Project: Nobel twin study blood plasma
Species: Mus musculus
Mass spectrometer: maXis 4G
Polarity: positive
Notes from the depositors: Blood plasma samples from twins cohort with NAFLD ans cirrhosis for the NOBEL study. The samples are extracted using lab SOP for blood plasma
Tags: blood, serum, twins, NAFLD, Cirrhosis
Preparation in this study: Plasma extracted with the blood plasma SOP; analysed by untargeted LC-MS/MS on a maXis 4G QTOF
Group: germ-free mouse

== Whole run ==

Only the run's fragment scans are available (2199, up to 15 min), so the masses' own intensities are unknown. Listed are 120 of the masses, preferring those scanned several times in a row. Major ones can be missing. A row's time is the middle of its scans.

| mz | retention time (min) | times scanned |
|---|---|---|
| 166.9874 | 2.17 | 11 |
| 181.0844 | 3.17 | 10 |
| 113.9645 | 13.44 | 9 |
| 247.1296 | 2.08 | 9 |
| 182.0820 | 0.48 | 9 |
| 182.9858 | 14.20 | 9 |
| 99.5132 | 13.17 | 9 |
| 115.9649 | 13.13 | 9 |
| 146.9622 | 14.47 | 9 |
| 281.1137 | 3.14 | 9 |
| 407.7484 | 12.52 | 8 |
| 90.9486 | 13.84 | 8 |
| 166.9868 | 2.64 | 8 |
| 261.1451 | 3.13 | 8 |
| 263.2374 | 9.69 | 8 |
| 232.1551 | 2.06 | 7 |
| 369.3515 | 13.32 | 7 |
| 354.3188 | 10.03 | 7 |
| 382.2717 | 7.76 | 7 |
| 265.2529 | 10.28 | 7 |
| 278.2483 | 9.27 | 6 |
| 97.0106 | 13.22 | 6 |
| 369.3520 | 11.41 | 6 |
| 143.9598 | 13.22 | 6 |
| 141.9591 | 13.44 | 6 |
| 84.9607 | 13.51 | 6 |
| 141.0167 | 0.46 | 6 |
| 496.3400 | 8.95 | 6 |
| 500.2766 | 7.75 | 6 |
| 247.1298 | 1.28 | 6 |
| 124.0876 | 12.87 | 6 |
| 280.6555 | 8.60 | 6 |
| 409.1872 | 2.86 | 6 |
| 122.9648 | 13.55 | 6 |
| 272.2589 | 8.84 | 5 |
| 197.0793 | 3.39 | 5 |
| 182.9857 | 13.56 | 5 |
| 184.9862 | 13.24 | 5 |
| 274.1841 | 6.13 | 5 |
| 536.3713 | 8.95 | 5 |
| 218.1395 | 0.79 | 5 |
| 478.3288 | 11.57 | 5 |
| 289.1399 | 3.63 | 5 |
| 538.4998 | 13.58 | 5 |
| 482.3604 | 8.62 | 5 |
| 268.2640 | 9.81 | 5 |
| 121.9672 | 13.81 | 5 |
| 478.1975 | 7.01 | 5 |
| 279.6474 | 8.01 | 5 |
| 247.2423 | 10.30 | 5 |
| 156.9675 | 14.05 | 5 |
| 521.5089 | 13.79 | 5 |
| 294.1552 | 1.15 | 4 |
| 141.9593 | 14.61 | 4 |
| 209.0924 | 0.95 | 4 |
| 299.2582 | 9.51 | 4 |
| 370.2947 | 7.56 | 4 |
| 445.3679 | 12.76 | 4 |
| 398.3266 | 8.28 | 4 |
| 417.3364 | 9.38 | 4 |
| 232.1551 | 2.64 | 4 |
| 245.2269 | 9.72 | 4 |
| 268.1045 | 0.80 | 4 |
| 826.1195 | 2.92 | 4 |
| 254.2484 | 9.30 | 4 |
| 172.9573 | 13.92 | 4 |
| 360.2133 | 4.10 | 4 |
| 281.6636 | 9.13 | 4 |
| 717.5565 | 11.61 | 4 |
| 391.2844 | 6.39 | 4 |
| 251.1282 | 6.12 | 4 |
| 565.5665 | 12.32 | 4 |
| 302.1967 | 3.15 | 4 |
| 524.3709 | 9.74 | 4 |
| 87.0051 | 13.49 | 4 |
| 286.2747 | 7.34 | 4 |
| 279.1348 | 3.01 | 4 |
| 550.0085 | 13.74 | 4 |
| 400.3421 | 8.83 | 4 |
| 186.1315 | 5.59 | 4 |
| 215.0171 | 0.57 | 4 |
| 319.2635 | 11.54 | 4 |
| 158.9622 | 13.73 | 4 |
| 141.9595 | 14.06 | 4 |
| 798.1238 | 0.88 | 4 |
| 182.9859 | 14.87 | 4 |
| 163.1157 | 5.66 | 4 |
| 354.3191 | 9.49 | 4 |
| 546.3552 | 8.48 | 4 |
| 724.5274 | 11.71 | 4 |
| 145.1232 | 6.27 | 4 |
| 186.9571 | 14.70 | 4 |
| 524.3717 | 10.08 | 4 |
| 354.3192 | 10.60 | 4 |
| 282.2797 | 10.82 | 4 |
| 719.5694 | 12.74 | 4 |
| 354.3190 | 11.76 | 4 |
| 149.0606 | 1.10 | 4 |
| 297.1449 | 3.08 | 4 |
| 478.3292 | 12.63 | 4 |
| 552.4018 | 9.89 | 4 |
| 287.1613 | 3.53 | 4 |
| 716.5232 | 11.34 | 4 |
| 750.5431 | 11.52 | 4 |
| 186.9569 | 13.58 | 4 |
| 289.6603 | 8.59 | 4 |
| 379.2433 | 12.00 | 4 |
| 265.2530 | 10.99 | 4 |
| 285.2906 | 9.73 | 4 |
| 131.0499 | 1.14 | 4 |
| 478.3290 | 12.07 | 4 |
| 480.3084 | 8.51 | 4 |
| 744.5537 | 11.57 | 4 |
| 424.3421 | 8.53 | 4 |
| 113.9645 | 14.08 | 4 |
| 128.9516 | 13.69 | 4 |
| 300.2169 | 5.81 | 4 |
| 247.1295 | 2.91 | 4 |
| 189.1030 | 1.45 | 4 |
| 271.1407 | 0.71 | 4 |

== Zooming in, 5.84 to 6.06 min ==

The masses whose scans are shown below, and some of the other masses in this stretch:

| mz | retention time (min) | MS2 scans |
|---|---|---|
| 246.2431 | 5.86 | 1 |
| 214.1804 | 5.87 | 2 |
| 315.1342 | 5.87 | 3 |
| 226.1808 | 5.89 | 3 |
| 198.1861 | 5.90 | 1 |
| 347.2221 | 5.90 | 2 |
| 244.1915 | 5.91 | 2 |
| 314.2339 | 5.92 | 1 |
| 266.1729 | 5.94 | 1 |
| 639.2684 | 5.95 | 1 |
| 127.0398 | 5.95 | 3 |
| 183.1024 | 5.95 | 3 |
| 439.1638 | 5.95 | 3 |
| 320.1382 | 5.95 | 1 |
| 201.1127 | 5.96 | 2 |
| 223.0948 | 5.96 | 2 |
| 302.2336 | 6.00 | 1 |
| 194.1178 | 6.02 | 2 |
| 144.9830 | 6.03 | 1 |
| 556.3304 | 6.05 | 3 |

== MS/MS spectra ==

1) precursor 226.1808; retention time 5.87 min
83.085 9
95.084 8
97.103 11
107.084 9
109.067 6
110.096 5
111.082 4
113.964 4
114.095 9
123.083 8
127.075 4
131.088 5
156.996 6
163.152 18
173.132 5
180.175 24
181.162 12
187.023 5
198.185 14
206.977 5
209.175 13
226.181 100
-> Tentative composition C13H24NO2+.

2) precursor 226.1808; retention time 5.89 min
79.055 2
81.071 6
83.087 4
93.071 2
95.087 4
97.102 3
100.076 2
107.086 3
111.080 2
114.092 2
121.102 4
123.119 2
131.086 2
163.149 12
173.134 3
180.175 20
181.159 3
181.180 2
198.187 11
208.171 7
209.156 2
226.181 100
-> Ion formula C13H24NO2+; adduct and structure open.
Peaks:
- 226.181 = C13H24NO2+ (precursor)
- 209.156 = C13H21O2+ loss of NH3
- 208.171 = C13H22NO+ loss of H2O
- 198.187 = C12H24NO+ loss of CO
- 181.159 = C12H21O+ loss of CH3NO
- 180.175 = C12H22N+ loss of CH2O2
- 173.134 = C13H17+ loss of 2 H2O + NH3
- 163.149 = C12H19+ loss of CH5NO2
- 131.086 = C10H11+
- 121.102 = C9H13+
- 114.092 = C6H12NO+
- 111.080 = C7H11O+
- 107.086 = C8H11+
- 100.076 = C5H10NO+
- 97.102 = C7H13+
- 95.087 = C7H11+
- 93.071 = C7H9+
- 83.087 = C6H11+
- 81.071 = C6H9+
- 79.055 = C6H7+

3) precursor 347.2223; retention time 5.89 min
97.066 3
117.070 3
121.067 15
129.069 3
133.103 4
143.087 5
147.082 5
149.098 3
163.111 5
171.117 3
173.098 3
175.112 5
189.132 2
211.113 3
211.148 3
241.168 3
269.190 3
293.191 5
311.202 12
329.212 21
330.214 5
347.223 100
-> [M+H]+ of C21H30O4; best candidate, uncertain: Corticosterone, CC12CCC(=O)C=C1CCC1C2C(O)CC2(C)C(C(=O)CO)CCC12. Class: Steroids and steroid derivatives.
Structure candidates for C21H30O4 [M+H]+, most likely first:
- Corticosterone, CC12CCC(=O)C=C1CCC1C2C(O)CC2(C)C(C(=O)CO)CCC12: 0.56
- 21-Deoxycortisol, CC(=O)C1(O)CCC2C3CCC4=CC(=O)CCC4(C)C3C(O)CC21C: 0.10
- 11alpha,15alpha-Dihydroxypregn-4-ene-3,20-dione, CC(=O)C1CC(O)C2C3CCC4=CC(=O)CCC4(C)C3C(O)CC12C: 0.07
- other: 0.27
Peaks:
- 347.223 = C21H31O4+ (precursor)
- 329.212 = C21H29O3+ loss of H2O
- 311.202 = C21H27O2+ loss of 2 H2O
- 293.191 = C21H25O+ loss of 3 H2O
- 211.148 = C16H19+
- 175.112 = C12H15O+
- 171.117 = C13H15+
- 147.082 = C10H11O+
- 117.070 = C9H9+
- 97.066 = C6H9O+

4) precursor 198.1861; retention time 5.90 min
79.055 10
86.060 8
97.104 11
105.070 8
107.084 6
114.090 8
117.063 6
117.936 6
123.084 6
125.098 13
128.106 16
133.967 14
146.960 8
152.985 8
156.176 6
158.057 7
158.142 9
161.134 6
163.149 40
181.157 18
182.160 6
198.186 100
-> Tentative composition C12H24NO+. May be an in-source fragment.

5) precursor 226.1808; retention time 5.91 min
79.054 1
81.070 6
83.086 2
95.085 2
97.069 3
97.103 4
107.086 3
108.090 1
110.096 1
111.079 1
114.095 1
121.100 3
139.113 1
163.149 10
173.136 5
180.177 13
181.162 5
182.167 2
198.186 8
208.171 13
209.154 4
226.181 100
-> Ion formula C13H24NO2+; adduct and structure open.
Peaks:
- 226.181 = C13H24NO2+ (precursor)
- 209.154 = C13H21O2+ loss of NH3
- 208.171 = C13H22NO+ loss of H2O
- 198.186 = C12H24NO+ loss of CO
- 163.149 = C12H19+ loss of CH5NO2
- 139.113 = C9H15O+ loss of C4H9NO
- 110.096 = C7H12N+
- 107.086 = C8H11+
- 97.103 = C7H13+
- 83.086 = C6H11+
- 81.070 = C6H9+
- 79.054 = C6H7+

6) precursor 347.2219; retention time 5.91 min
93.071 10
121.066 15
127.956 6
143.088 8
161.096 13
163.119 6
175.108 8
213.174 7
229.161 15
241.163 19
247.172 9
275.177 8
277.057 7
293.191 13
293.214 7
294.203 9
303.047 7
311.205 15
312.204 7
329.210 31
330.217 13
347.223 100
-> Ion formula C21H31O4+; adduct and structure open.

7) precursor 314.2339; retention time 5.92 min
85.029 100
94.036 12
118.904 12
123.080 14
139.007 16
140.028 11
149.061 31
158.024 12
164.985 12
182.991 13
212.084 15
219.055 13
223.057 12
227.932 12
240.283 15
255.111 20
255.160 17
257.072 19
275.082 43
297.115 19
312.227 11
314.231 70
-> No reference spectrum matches. No formula scored well. Small ions: 85.029 C4H5O2+.

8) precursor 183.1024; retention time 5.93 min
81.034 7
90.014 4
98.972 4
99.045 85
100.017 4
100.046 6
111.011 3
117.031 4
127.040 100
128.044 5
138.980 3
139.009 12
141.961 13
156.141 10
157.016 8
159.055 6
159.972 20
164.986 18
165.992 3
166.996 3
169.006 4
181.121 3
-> Tentative composition C10H15O3+. May be an in-source fragment.
Peaks:
- 127.040 = C6H7O3+ loss of C4H8
- 99.045 = C5H7O2+ loss of C5H8O
- 81.034 = C5H5O+

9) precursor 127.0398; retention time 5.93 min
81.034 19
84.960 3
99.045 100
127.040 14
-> Ion formula C6H7O3+; adduct and structure open.
Peaks:
- 127.040 = C6H7O3+ (precursor)
- 99.045 = C5H7O2+ loss of CO
- 81.034 = C5H5O+ loss of CH2O2

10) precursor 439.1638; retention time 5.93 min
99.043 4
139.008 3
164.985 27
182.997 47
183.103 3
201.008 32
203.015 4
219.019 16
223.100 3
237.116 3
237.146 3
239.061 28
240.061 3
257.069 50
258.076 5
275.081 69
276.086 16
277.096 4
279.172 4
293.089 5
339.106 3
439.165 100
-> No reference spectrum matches. Tentative formulas, best first: C19H27N4O6S+, score 0.10.

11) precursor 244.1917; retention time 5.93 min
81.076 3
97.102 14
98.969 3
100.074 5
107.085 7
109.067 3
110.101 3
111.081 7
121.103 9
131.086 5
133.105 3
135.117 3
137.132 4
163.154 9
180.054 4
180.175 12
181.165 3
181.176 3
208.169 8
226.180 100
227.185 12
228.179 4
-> Ion formula C13H26NO3+; adduct and structure open.

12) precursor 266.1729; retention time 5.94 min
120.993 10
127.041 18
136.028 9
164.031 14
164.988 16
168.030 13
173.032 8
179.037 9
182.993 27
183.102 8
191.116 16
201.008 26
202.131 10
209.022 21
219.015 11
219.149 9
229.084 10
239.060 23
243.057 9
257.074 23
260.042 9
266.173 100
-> Ion formula C13H25NNaO3+; adduct and structure open. Another ion of the same compound would help confirm this. Much of the strong signal is not assigned to this ion.

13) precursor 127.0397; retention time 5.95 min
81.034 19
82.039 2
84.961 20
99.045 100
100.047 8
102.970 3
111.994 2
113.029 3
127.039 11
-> Tentative composition C6H7O3+. A better scan would help confirm this.
Peaks:
- 127.039 = C6H7O3+ (precursor)
- 99.045 = C5H7O2+ loss of CO
- 81.034 = C5H5O+ loss of CH2O2

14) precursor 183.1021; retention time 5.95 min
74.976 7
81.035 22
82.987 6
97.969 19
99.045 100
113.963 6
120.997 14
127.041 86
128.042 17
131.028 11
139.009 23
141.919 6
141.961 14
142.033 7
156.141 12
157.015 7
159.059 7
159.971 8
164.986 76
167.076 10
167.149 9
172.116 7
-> Tentative composition C10H15O3+. May be an in-source fragment. Much of the strong signal is not assigned to this ion.

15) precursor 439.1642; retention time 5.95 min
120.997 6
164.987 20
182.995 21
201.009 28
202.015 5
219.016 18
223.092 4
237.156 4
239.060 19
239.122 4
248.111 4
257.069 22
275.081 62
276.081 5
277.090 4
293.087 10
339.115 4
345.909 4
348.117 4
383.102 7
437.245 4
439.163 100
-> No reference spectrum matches. Tentative formulas, best first: C19H27N4O6S+, score 0.10.

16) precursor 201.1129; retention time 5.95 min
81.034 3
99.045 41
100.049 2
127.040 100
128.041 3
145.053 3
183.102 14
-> Tentative composition C10H17O4+. Another ion of the same compound would help confirm this.
Peaks:
- 183.102 = C10H15O3+ loss of H2O
- 127.040 = C6H7O3+ loss of C4H10O
- 99.045 = C5H7O2+

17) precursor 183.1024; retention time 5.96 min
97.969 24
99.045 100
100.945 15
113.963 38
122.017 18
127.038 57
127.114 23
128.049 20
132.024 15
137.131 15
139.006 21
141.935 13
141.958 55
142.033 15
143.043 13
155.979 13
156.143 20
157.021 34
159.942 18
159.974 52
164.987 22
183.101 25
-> Ion formula C10H15O3+; adduct and structure open. A better scan would help confirm this. Much of the strong signal is not assigned to this ion.

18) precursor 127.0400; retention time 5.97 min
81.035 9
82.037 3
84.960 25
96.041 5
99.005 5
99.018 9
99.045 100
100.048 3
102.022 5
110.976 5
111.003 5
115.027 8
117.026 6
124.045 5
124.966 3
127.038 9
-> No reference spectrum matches. No formula scored well. Precursor loses CO to 99.045. Small ions: 99.045 C5H7O2+.

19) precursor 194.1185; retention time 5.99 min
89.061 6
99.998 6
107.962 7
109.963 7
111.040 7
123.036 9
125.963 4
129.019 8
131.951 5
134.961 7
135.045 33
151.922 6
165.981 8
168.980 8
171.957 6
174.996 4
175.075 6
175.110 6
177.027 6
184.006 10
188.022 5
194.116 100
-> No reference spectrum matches. No formula scored well. Precursor loses C3H9N to 135.045. Small ions: 89.061 C4H9O2+.

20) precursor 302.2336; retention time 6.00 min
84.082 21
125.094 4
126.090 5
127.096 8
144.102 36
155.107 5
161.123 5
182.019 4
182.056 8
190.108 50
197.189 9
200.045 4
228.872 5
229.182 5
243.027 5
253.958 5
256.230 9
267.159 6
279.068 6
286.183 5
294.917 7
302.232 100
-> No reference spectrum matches. No formula scored well. Precursor loses CH2O2 to 256.230. Small ions: 84.082 C5H10N+.

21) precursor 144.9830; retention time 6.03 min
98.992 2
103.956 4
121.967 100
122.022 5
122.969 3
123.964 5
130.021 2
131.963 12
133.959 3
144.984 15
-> Probably not a sample metabolite as such: chromium adduct ion, CrC2H7NO3+. A better scan would help confirm this.

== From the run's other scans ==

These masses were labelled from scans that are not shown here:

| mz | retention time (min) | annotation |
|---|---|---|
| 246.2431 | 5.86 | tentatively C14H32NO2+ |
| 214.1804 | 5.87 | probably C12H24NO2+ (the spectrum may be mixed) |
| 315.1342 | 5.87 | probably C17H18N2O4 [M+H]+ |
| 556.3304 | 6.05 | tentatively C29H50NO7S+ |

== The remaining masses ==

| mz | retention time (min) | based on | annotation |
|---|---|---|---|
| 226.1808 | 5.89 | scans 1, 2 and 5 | tentatively C13H24NO2+ |
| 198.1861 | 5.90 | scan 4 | tentatively C12H24NO+ |
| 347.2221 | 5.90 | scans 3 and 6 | tentatively Corticosterone, C21H30O4 [M+H]+ |
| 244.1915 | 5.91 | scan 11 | probably C13H26NO3+ |
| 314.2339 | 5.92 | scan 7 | unknown |
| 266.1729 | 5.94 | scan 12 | probably C13H25NNaO3+ (the spectrum may be mixed) |
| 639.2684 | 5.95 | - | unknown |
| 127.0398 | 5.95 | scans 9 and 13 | C6H7O3+ |
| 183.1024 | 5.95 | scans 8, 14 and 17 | tentatively C10H15O3+ |
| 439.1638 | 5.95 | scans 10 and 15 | unknown |
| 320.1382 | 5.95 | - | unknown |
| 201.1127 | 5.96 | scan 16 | tentatively C10H17O4+ |
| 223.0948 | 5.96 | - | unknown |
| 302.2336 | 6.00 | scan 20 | unknown |
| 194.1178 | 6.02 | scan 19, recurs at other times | unknown (perhaps background, or a peak's tail) |
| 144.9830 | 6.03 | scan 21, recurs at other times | probably a chromium adduct ion (perhaps background, or a peak's tail) |